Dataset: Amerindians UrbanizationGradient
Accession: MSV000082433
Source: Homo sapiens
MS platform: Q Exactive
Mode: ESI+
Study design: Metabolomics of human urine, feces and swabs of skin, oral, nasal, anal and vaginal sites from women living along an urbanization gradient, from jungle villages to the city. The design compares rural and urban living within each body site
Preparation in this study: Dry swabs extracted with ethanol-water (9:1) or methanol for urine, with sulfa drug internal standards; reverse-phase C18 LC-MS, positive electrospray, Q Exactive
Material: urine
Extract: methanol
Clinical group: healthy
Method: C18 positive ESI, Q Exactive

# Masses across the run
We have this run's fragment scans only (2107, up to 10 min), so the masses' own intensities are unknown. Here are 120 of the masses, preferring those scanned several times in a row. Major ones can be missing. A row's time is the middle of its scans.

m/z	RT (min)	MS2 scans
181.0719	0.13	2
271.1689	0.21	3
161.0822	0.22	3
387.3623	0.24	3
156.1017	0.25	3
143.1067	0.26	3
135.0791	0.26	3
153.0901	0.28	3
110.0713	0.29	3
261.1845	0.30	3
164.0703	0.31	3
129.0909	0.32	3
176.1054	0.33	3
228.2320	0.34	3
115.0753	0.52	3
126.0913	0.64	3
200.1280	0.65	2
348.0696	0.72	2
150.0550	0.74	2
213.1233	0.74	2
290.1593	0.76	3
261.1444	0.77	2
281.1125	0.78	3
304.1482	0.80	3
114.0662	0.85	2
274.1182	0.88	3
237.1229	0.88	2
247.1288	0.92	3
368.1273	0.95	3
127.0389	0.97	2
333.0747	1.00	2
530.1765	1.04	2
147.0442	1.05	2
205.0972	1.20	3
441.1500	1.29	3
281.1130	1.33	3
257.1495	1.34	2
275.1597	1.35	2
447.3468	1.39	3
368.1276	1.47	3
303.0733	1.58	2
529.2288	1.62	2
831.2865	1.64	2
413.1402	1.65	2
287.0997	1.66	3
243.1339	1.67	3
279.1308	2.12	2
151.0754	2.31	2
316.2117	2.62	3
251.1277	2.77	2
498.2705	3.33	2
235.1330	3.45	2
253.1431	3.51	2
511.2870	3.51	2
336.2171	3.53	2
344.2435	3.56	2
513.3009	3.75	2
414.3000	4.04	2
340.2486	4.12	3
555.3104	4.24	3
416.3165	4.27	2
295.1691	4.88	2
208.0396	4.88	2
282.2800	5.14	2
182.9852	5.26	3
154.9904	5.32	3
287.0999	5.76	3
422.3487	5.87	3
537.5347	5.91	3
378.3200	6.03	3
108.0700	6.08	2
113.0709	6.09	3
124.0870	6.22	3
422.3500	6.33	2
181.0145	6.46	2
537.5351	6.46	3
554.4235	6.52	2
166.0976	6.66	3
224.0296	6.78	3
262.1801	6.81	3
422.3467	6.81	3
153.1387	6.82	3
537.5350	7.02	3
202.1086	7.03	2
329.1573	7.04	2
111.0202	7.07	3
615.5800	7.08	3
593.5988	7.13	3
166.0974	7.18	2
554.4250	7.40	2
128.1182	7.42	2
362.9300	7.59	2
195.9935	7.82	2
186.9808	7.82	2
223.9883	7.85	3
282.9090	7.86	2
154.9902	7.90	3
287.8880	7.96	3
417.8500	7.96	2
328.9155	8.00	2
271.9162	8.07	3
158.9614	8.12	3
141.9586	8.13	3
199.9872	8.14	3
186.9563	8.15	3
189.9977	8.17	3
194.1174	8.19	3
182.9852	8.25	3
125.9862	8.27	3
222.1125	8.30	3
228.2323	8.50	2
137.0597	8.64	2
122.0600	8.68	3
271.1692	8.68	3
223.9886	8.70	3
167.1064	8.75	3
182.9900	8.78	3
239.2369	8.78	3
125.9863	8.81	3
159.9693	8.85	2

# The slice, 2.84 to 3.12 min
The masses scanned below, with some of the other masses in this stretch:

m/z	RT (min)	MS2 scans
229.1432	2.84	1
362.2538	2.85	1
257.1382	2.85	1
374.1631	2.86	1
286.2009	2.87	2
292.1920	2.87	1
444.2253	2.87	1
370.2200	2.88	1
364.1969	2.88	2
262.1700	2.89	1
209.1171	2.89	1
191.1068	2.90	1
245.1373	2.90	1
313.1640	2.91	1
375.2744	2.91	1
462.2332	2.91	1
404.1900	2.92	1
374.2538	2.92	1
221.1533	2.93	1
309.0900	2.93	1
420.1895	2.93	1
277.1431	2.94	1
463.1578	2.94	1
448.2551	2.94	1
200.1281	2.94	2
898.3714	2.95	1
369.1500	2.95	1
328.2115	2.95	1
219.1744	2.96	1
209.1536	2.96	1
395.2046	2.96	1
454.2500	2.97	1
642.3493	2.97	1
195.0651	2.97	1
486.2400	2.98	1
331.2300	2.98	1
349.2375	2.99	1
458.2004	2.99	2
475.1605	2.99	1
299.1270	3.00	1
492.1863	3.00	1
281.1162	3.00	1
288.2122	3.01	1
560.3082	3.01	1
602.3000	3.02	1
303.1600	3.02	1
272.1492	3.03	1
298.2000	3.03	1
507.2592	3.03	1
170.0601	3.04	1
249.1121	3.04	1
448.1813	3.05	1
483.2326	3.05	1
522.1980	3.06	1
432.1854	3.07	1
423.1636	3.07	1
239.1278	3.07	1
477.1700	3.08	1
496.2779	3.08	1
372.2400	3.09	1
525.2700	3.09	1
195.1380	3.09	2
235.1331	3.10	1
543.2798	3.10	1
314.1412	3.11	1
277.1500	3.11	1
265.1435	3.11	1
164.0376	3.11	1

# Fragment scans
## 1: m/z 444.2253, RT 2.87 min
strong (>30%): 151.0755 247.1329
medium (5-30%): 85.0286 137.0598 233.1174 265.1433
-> Ion C21H34NO9+, likely [M+NH4]+ of C21H30O9; structure open.
Ranked candidates for C21H30O9 [M+NH4]+:
  gamma-CEHC Glc, Cc1c(OC2OC(CO)C(O)C(O)C2O)cc2c(c1C)OC(C)(CCC(=O)O)CC2 (0.37)
  something else (0.63)
Assigned peaks:
  85.0286 C4H5O2+
  137.0598 C8H9O2+
  151.0755 C9H11O2+
  233.1174 C14H17O3+
  247.1329 C15H19O3+
  265.1433 C15H21O4+

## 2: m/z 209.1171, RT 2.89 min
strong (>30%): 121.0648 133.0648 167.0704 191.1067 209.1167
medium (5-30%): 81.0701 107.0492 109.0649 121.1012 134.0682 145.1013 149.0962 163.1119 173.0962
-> Composition C12H17O3+; not identified further.
Assigned peaks:
  81.0701 C6H9+
  107.0492 C7H7O+
  109.0649 C7H9O+
  121.0648 C8H9O+ loss of C4H8O2
  121.1012 C9H13+ loss of C3H4O3
  133.0648 C9H9O+ loss of C3H8O2
  145.1013 C11H13+ loss of CH2O2 + H2O
  149.0962 C10H13O+ loss of C2H4O2
  163.1119 C11H15O+ loss of CH2O2
  167.0704 C9H11O3+ loss of C3H6
  173.0962 C12H13O+ loss of 2 H2O
  191.1067 C12H15O2+ loss of H2O
  209.1167 C12H17O3+ precursor

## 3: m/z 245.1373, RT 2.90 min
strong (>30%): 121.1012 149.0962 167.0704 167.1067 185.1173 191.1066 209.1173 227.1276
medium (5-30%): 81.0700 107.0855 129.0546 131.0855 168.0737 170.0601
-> Ion C12H21O5+, likely [M+H]+ of C12H20O5; structure open.
Ranked candidates for C12H20O5 [M+H]+:
  6-[5-(carboxymethyl)oxolan-2-yl]hexanoic acid, O=C(O)CCCCCC1CCC(CC(=O)O)O1 (0.11)
  something else (0.89)
Assigned peaks:
  81.0700 C6H9+
  107.0855 C8H11+
  121.1012 C9H13+
  129.0546 C6H9O3+
  131.0855 C10H11+
  149.0962 C10H13O+
  167.0704 C9H11O3+
  167.1067 C10H15O2+ loss of C2H6O3
  185.1173 C10H17O3+ loss of C2H4O2
  191.1066 C12H15O2+ loss of 3 H2O
  209.1173 C12H17O3+ loss of 2 H2O
  227.1276 C12H19O4+ loss of H2O

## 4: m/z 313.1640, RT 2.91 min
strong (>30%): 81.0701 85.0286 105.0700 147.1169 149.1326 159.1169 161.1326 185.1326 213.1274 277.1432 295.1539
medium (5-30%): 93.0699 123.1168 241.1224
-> The ion is best explained as C16H25O6+.
Assigned peaks:
  81.0701 C6H9+
  85.0286 C4H5O2+
  93.0699 C7H9+
  105.0700 C8H9+
  123.1168 C9H15+
  147.1169 C11H15+
  149.1326 C11H17+
  159.1169 C12H15+
  161.1326 C12H17+
  185.1326 C14H17+
  213.1274 C15H17O+
  241.1224 C16H17O2+
  277.1432 C16H21O4+ loss of 2 H2O
  295.1539 C16H23O5+ loss of H2O

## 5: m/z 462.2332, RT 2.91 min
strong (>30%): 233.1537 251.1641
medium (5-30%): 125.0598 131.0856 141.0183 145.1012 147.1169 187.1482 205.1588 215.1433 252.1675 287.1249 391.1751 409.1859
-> Ion C21H36NO10+, likely [M+NH4]+ of C21H32O10; structure open.
Assigned peaks:
  125.0598 C7H9O2+
  131.0856 C10H11+
  141.0183 C6H5O4+
  145.1012 C11H13+
  147.1169 C11H15+
  187.1482 C14H19+
  205.1588 C14H21O+
  215.1433 C15H19O+
  233.1537 C15H21O2+
  251.1641 C15H23O3+
  391.1751 C21H27O7+
  409.1859 C21H29O8+ loss of 2 H2O + NH3

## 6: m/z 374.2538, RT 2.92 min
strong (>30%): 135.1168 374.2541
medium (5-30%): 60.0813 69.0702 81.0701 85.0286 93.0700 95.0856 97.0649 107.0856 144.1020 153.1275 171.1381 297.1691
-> Level 3: CAR 12:1;O2 | C19H35NO6 | [M+H]+.
Assigned peaks:
  60.0813 C3H10N+
  69.0702 C5H9+
  81.0701 C6H9+
  85.0286 C4H5O2+
  93.0700 C7H9+
  95.0856 C7H11+
  97.0649 C6H9O+
  107.0856 C8H11+
  135.1168 C10H15+
  144.1020 C7H14NO2+
  153.1275 C10H17O+
  171.1381 C10H19O2+
  297.1691 C16H25O5+
  374.2541 C19H36NO6+ precursor

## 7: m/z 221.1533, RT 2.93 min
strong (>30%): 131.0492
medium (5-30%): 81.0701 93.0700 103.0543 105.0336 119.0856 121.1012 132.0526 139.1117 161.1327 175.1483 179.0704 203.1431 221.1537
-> Composition C14H21O2+; not identified further. Some main peaks are unassigned, so the spectrum may be mixed.

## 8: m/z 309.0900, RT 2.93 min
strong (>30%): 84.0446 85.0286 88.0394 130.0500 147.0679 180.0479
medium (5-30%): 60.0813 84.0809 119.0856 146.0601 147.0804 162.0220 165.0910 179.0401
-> Tentative composition C14H17N2O4S+. Another ion of the same compound would help confirm this.
Assigned peaks:
  60.0813 C3H10N+
  84.0446 C4H6NO+
  84.0809 C5H10N+
  85.0286 C4H5O2+
  88.0394 C3H6NO2+
  119.0856 C9H11+
  130.0500 C5H8NO3+
  146.0601 C9H8NO+
  147.0679 C9H9NO+•
  147.0804 C10H11O+
  162.0220 C5H8NO3S+
  165.0910 C10H13O2+
  179.0401 C9H9NOS+•
  180.0479 C9H10NOS+

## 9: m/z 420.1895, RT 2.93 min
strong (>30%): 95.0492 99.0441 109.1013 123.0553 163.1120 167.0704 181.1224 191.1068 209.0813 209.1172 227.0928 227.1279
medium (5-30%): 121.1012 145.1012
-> Small ions: 163.1120 C11H15O+, 145.1012 C11H13+, 121.1012 C9H13+, 109.1013 C8H13+. No confident formula. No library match.

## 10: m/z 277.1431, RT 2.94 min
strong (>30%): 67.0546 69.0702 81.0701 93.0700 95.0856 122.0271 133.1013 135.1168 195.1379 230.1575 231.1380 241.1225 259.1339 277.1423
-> Tentative composition C16H21O4+.
Assigned peaks:
  67.0546 C5H7+
  69.0702 C5H9+
  81.0701 C6H9+
  93.0700 C7H9+
  95.0856 C7H11+
  133.1013 C10H13+
  135.1168 C10H15+
  195.1379 C12H19O2+ loss of C4H2O2
  231.1380 C15H19O2+ loss of CH2O2
  241.1225 C16H17O2+ loss of 2 H2O
  259.1339 C16H19O3+ loss of H2O
  277.1423 C16H21O4+ precursor

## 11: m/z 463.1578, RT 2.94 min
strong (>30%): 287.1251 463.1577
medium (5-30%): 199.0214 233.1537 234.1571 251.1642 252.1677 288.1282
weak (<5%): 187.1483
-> Ion C21H28NaO10+, likely [M+Na]+ of C21H28O10; structure open.
Assigned peaks:
  187.1483 C14H19+
  199.0214 C6H8NaO6+
  233.1537 C15H21O2+
  251.1642 C15H23O3+
  287.1251 C15H20NaO4+
  463.1577 C21H28NaO10+ precursor

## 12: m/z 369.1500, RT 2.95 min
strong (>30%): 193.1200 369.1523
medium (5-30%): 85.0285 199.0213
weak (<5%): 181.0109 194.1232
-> Ion C16H26NaO8+, likely [M+Na]+ of C16H26O8; structure open.
Assigned peaks:
  85.0285 C4H5O2+
  181.0109 C6H6NaO5+
  193.1200 C10H18NaO2+
  199.0213 C6H8NaO6+
  369.1523 C16H26NaO8+ precursor

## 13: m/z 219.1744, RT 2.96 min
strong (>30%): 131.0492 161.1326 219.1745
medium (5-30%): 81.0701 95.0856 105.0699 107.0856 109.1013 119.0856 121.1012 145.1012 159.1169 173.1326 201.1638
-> Composition C15H23O+; not identified further.
Assigned peaks:
  81.0701 C6H9+
  95.0856 C7H11+
  105.0699 C8H9+
  107.0856 C8H11+
  109.1013 C8H13+
  119.0856 C9H11+
  121.1012 C9H13+ loss of C6H10O
  145.1012 C11H13+ loss of C4H10O
  159.1169 C12H15+ loss of C3H8O
  161.1326 C12H17+ loss of C3H6O
  173.1326 C13H17+ loss of C2H6O
  201.1638 C15H21+ loss of H2O
  219.1745 C15H23O+ precursor

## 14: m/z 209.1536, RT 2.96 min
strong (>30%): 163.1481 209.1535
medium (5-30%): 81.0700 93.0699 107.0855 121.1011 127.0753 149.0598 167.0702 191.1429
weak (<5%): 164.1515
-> Ion C13H21O2+, likely [M+H]+ of C13H20O2; structure open.
Assigned peaks:
  81.0700 C6H9+
  93.0699 C7H9+
  107.0855 C8H11+
  121.1011 C9H13+ loss of C4H8O2
  127.0753 C7H11O2+ loss of C6H10
  163.1481 C12H19+ loss of CH2O2
  191.1429 C13H19O+ loss of H2O
  209.1535 C13H21O2+ precursor

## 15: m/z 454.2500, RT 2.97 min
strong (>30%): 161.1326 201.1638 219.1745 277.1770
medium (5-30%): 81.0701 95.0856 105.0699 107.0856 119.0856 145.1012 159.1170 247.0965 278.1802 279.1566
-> Small ions: 161.1326 C12H17+, 159.1170 C12H15+, 145.1012 C11H13+, 119.0856 C9H11+, 107.0856 C8H11+, 105.0699 C8H9+, 95.0856 C7H11+, 81.0701 C6H9+. No confident formula. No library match.

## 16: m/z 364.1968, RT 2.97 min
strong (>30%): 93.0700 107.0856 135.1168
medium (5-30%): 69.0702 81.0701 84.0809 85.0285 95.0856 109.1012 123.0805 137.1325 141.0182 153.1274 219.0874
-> Composition C16H30NO8+; not identified further.
Assigned peaks:
  69.0702 C5H9+
  81.0701 C6H9+
  85.0285 C4H5O2+
  93.0700 C7H9+
  95.0856 C7H11+
  107.0856 C8H11+
  109.1012 C8H13+
  123.0805 C8H11O+
  135.1168 C10H15+
  137.1325 C10H17+
  141.0182 C6H5O4+
  153.1274 C10H17O+
  219.0874 C9H15O6+

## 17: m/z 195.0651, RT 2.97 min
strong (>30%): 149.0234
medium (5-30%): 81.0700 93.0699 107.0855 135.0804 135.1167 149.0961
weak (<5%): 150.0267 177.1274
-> Composition C10H11O4+; not identified further.
Assigned peaks:
  81.0700 C6H9+
  93.0699 C7H9+
  107.0855 C8H11+ loss of C2O4
  149.0234 C8H5O3+ loss of C2H6O

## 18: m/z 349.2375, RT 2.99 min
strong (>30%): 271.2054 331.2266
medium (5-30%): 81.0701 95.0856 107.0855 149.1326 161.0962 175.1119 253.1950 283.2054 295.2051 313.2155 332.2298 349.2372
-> Composition C21H33O4+; not identified further. Class: Steroids and steroid derivatives.
Assigned peaks:
  81.0701 C6H9+
  95.0856 C7H11+
  107.0855 C8H11+
  149.1326 C11H17+
  161.0962 C11H13O+
  175.1119 C12H15O+
  253.1950 C19H25+
  271.2054 C19H27O+ loss of C2H6O3
  283.2054 C20H27O+
  295.2051 C21H27O+ loss of 3 H2O
  313.2155 C21H29O2+ loss of 2 H2O
  331.2266 C21H31O3+ loss of H2O
  349.2372 C21H33O4+ precursor

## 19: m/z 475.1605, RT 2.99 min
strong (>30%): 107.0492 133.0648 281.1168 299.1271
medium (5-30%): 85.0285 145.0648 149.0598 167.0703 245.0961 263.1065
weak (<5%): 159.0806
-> Ion C24H27O10+, likely [M+H]+ of C24H26O10; structure open. Class: Lignan glycosides.
Ranked candidates for C24H26O10 [M+H]+:
  Enterolactone 3''-glucuronide, O=C1OCC(Cc2cccc(OC3OC(C(=O)O)C(O)C(O)C3O)c2)C1Cc1cccc(O)c1 (0.36)
  Enterolactone 3'-glucuronide, O=C1OCC(Cc2cccc(O)c2)C1Cc1cccc(OC2OC(C(=O)O)C(O)C(O)C2O)c1 (0.32)
  something else (0.32)
Assigned peaks:
  85.0285 C4H5O2+
  107.0492 C7H7O+
  133.0648 C9H9O+
  145.0648 C10H9O+
  149.0598 C9H9O2+
  159.0806 C11H11O+
  167.0703 C9H11O3+
  245.0961 C18H13O+
  263.1065 C18H15O2+
  281.1168 C18H17O3+
  299.1271 C18H19O4+

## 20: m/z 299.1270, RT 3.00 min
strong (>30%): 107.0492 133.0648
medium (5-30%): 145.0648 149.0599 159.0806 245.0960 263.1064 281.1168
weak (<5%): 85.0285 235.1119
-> Neutral formula C18H18O4 ([M+H]+); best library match Enterolactone, SMILES O=C1OCC(Cc2cccc(O)c2)C1Cc1cccc(O)c1. Class: Lignans, neolignans and related compounds > Furanoid lignans.
Assigned peaks:
  107.0492 C7H7O+ (piece *Cc1cccc(O)c1)
  133.0648 C9H9O+
  145.0648 C10H9O+
  149.0599 C9H9O2+
  159.0806 C11H11O+
  235.1119 C17H15O+ loss of CH2O2 + H2O
  245.0960 C18H13O+ loss of 3 H2O
  263.1064 C18H15O2+ loss of 2 H2O
  281.1168 C18H17O3+ loss of H2O

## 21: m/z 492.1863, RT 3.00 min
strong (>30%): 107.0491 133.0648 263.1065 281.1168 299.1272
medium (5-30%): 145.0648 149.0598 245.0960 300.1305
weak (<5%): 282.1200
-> Comes out with scan 19, and together they fit one molecule, C24H26O10, as [M+H]+ there and [M+NH4]+ here. [M+NH4]+ of C24H26O10; a weak lead is Enterolactone 3''-glucuronide, O=C1OCC(Cc2cccc(OC3OC(C(=O)O)C(O)C(O)C3O)c2)C1Cc1cccc(O)c1 or something close to it. Class: Lignan glycosides.
Ranked candidates for C24H26O10 [M+NH4]+:
  Enterolactone 3''-glucuronide, O=C1OCC(Cc2cccc(OC3OC(C(=O)O)C(O)C(O)C3O)c2)C1Cc1cccc(O)c1 (0.26)
  Enterolactone 3'-glucuronide, O=C1OCC(Cc2cccc(O)c2)C1Cc1cccc(OC2OC(C(=O)O)C(O)C(O)C2O)c1 (0.24)
  something else (0.50)
Assigned peaks:
  107.0491 C7H7O+
  133.0648 C9H9O+
  145.0648 C10H9O+
  149.0598 C9H9O2+
  245.0960 C18H13O+
  263.1065 C18H15O2+
  281.1168 C18H17O3+
  299.1272 C18H19O4+

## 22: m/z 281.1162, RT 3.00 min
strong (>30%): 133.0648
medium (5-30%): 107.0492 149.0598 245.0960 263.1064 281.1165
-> Comes out with scan 20, and together they fit one molecule, C18H18O4, as [M+H]+ there and [M+H-H2O]+ here. So this ion is probably C18H17O3+.
Assigned peaks:
  107.0492 C7H7O+
  133.0648 C9H9O+
  149.0598 C9H9O2+
  245.0960 C18H13O+ loss of 2 H2O
  263.1064 C18H15O2+ loss of H2O
  281.1165 C18H17O3+ precursor

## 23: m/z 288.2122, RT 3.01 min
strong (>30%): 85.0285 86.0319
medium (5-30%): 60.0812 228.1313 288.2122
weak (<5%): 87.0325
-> Small ions: 85.0285 C4H5O2+, 60.0812 C3H10N+. No confident formula. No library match.

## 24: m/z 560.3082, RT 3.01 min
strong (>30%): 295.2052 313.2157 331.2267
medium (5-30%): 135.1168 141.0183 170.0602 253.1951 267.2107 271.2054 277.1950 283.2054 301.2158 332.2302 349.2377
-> Ion C27H46NO11+, likely [M+NH4]+ of C27H42O11; structure open. Class: Steroids and steroid derivatives.
Ranked candidates for C27H42O11 [M+NH4]+:
  CC12CCC(OC3OC(C(=O)O)C(O)C(O)C3O)CC1CCC1C2C(O)CC2(C)C1CCC2(O)C(=O)CO (0.12)
  Cortolone-3-glucuronide, CC12CC(OC3OC(C(=O)O)C(O)C(O)C3O)CCC1CCC1C2C(=O)CC2(C)C1CCC2(O)C(O)CO (0.09)
  something else (0.79)
Assigned peaks:
  135.1168 C10H15+
  141.0183 C6H5O4+
  170.0602 C11H8NO+
  253.1951 C19H25+
  267.2107 C20H27+
  271.2054 C19H27O+
  277.1950 C21H25+
  283.2054 C20H27O+
  295.2052 C21H27O+
  301.2158 C20H29O2+
  331.2267 C21H31O3+
  349.2377 C21H33O4+

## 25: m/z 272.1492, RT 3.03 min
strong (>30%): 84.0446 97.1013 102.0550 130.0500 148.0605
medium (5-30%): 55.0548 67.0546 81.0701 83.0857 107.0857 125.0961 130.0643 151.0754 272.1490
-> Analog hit: 3-hydroxylauroyl glutamic acid | CCCCCCCCCC(O)CC(=O)NC(CCC(=O)O)C(=O)O | [M+H-H2O]+ | delta -56.0626 | -C4H8. That gives C13H22NO5+. Treat the relationship as a lead only.
Assigned peaks:
  55.0548 C4H7+
  67.0546 C5H7+
  81.0701 C6H9+
  83.0857 C6H11+
  84.0446 C4H6NO+
  97.1013 C7H13+
  102.0550 C4H8NO2+
  107.0857 C8H11+
  125.0961 C8H13O+
  130.0500 C5H8NO3+
  148.0605 C5H10NO4+
  272.1490 C13H22NO5+ precursor

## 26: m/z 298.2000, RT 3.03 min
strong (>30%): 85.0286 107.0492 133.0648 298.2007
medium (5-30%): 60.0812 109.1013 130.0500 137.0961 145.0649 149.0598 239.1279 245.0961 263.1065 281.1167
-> Level 3: CAR 9:2 | C16H27NO4 | [M+H]+. The chain is known only by its carbons and double bonds.
Assigned peaks:
  60.0812 C3H10N+
  85.0286 C4H5O2+
  107.0492 C7H7O+
  109.1013 C8H13+
  130.0500 C5H8NO3+
  133.0648 C9H9O+
  137.0961 C9H13O+
  145.0649 C10H9O+
  149.0598 C9H9O2+
  239.1279 C13H19O4+ loss of C3H9N
  298.2007 C16H28NO4+ precursor

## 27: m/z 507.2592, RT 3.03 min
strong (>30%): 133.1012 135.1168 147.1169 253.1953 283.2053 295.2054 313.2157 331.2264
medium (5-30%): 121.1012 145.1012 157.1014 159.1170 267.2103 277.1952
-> Appears at about the same time as scan 24, and together they fit one molecule, C27H42O11, as [M+NH4]+ there and [M+H-2H2O]+ here. So this ion is probably C27H39O9+.
Ranked candidates:
  Cortolone-3-glucuronide, CC12CC(OC3OC(C(=O)O)C(O)C(O)C3O)CCC1CCC1C2C(=O)CC2(C)C1CCC2(O)C(O)CO as [M+H-2H2O]+ (0.18)
  CC12CCC(OC3OC(C(=O)O)C(O)C(O)C3O)CC1CCC1C2C(O)CC2(C)C1CCC2(O)C(=O)CO as [M+H-2H2O]+ (0.11)
  CC12CC(=O)C3C(CCC4CC(OC5OC(C(=O)O)C(O)C(O)C5O)CCC43C)C1CCC2C(=O)CO as [M+H-H2O]+ (0.06)
  CC12CC(=O)C3C(CCC4CC(O)CCC43C)C1CCC2C(=O)COC1OC(C(=O)O)C(O)C(O)C1O as [M+H-H2O]+ (0.04)
  something else (0.61)
Assigned peaks:
  121.1012 C9H13+
  133.1012 C10H13+
  135.1168 C10H15+
  145.1012 C11H13+
  147.1169 C11H15+
  157.1014 C12H13+
  159.1170 C12H15+
  253.1953 C19H25+
  267.2103 C20H27+
  277.1952 C21H25+
  283.2053 C20H27O+
  295.2054 C21H27O+
  313.2157 C21H29O2+
  331.2264 C21H31O3+

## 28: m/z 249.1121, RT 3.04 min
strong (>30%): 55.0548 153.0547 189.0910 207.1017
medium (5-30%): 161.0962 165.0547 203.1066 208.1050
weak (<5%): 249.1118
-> Composition C14H17O4+; not identified further.
Assigned peaks:
  55.0548 C4H7+
  153.0547 C8H9O3+ loss of C6H8O
  161.0962 C11H13O+ loss of C3H4O3
  165.0547 C9H9O3+ loss of C5H8O
  189.0910 C12H13O2+ loss of C2H4O2
  203.1066 C13H15O2+ loss of CH2O2
  207.1017 C12H15O3+ loss of C2H2O
  249.1118 C14H17O4+ precursor

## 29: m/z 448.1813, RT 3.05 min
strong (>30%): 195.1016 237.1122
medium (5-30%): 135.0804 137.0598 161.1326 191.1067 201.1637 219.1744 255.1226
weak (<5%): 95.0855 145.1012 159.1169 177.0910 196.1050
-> Level 4: C19H26O11 | [M+NH4]+.
Assigned peaks:
  95.0855 C7H11+
  135.0804 C9H11O+
  137.0598 C8H9O2+
  145.1012 C11H13+
  159.1169 C12H15+
  161.1326 C12H17+
  177.0910 C11H13O2+
  191.1067 C12H15O2+
  195.1016 C11H15O3+
  201.1637 C15H21+
  219.1744 C15H23O+
  237.1122 C13H17O4+
  255.1226 C13H19O5+

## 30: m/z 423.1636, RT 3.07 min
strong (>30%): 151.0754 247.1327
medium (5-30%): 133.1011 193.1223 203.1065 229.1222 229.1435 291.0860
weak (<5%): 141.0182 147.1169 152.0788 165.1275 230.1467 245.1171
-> Composition C21H27O9+; not identified further.
Assigned peaks:
  133.1011 C10H13+
  141.0182 C6H5O4+
  147.1169 C11H15+
  151.0754 C9H11O2+
  165.1275 C11H17O+
  193.1223 C12H17O2+
  203.1065 C13H15O2+
  229.1222 C15H17O2+
  229.1435 C12H21O4+
  245.1171 C15H17O3+
  247.1327 C15H19O3+
  291.0860 C15H15O6+

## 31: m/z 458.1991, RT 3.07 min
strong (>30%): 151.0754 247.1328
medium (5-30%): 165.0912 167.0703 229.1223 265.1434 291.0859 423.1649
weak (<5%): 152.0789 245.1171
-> Ion C21H32NO10+, likely [M+NH4]+ of C21H28O10; structure open. Class: Organooxygen compounds.
Ranked candidates for C21H28O10 [M+NH4]+:
  gamma-CEHC glucuronide, Cc1c(OC2OC(C(=O)O)C(O)C(O)C2O)cc2c(c1C)OC(C)(CCC(=O)O)CC2 (0.45)
  something else (0.55)
Assigned peaks:
  151.0754 C9H11O2+
  165.0912 C10H13O2+
  167.0703 C9H11O3+
  229.1223 C15H17O2+
  245.1171 C15H17O3+
  247.1328 C15H19O3+
  265.1434 C15H21O4+
  423.1649 C21H27O9+ loss of H2O + NH3

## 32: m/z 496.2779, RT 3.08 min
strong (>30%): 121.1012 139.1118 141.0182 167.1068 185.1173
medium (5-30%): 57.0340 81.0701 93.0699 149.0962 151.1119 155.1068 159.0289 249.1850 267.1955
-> Ion C22H42NO11+, likely [M+NH4]+ of C22H38O11; structure open.
Assigned peaks:
  57.0340 C3H5O+
  81.0701 C6H9+
  93.0699 C7H9+
  121.1012 C9H13+
  139.1118 C9H15O+
  141.0182 C6H5O4+
  149.0962 C10H13O+
  151.1119 C10H15O+
  155.1068 C9H15O2+
  159.0289 C6H7O5+
  167.1068 C10H15O2+
  185.1173 C10H17O3+
  249.1850 C16H25O2+
  267.1955 C16H27O3+

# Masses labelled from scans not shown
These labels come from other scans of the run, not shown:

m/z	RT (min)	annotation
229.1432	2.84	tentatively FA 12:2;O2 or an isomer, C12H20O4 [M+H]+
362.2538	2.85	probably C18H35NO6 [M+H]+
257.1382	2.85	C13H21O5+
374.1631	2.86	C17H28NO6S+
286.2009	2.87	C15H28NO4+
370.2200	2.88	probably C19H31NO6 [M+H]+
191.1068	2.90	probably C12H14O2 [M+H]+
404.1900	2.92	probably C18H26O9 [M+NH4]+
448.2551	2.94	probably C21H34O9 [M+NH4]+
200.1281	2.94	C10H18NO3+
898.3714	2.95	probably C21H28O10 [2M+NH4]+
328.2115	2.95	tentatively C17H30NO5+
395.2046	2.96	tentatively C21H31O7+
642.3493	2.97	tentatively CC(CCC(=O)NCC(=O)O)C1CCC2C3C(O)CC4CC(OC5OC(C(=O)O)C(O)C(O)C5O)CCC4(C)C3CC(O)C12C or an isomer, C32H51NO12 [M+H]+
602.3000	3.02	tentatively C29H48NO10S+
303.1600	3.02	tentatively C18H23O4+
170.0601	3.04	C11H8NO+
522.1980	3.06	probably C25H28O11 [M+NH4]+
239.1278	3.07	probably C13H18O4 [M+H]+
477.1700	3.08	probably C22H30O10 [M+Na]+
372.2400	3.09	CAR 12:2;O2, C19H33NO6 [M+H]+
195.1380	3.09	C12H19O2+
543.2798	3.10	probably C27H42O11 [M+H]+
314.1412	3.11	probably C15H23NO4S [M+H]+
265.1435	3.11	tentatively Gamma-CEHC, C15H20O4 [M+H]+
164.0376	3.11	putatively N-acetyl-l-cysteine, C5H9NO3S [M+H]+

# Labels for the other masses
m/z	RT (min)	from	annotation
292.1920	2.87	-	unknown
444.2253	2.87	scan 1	probably C21H30O9 [M+NH4]+
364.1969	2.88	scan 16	C16H30NO8+
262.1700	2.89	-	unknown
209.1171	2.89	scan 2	C12H17O3+
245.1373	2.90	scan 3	probably C12H20O5 [M+H]+
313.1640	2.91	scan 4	C16H25O6+
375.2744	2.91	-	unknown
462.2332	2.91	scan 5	probably C21H32O10 [M+NH4]+
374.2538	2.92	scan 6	CAR 12:1;O2, C19H35NO6 [M+H]+
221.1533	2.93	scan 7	probably C14H21O2+ (the spectrum may be mixed)
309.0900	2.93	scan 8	tentatively C14H17N2O4S+
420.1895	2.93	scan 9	unknown
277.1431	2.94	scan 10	tentatively C16H21O4+
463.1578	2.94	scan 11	probably C21H28O10 [M+Na]+
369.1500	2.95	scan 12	probably C16H26O8 [M+Na]+
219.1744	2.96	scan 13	C15H23O+
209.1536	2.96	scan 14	probably C13H20O2 [M+H]+
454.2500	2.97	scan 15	unknown
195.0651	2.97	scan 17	C10H11O4+
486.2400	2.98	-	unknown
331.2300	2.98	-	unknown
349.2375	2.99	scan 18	C21H33O4+
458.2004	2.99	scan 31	probably C21H28O10 [M+NH4]+
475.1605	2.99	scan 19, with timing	probably [M+H]+ of the molecule that gives 492.1863 (tentatively Enterolactone 3''-glucuronide or an isomer)
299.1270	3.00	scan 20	putatively Enterolactone, C18H18O4 [M+H]+
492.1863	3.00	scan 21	tentatively Enterolactone 3''-glucuronide or an isomer, C24H26O10 [M+NH4]+
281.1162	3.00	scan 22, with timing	probably [M+H-H2O]+ of the molecule that gives 299.1270 (putatively Enterolactone)
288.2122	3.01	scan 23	unknown
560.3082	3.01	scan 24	probably C27H42O11 [M+NH4]+
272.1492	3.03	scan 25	C13H22NO5+
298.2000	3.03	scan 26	CAR 9:2, C16H27NO4 [M+H]+
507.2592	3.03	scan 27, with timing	probably [M+H-2H2O]+ of the molecule that gives 560.3082 (C27H42O11)
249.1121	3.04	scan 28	C14H17O4+
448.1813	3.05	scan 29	probably C19H26O11 [M+NH4]+
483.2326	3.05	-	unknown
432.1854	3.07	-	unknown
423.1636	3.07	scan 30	C21H27O9+
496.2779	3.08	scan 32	probably C22H38O11 [M+NH4]+
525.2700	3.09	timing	probably [M+H-H2O]+ of the molecule that gives 560.3082 (C27H42O11)
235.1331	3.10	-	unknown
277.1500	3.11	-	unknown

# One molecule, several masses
- At 3.00 min, 2 masses probably come from one molecule, putatively Enterolactone (C18H18O4): 299.1270 [M+H]+ and 281.1162 [M+H-H2O]+.
- At 3.00 min, 2 masses probably come from one molecule, tentatively Enterolactone 3''-glucuronide or an isomer (C24H26O10): 492.1863 [M+NH4]+ and 475.1605 [M+H]+.
- At 3.01 min, 3 masses probably come from one molecule, C27H42O11: 560.3082 [M+NH4]+, 525.2700 [M+H-H2O]+ and 507.2592 [M+H-2H2O]+.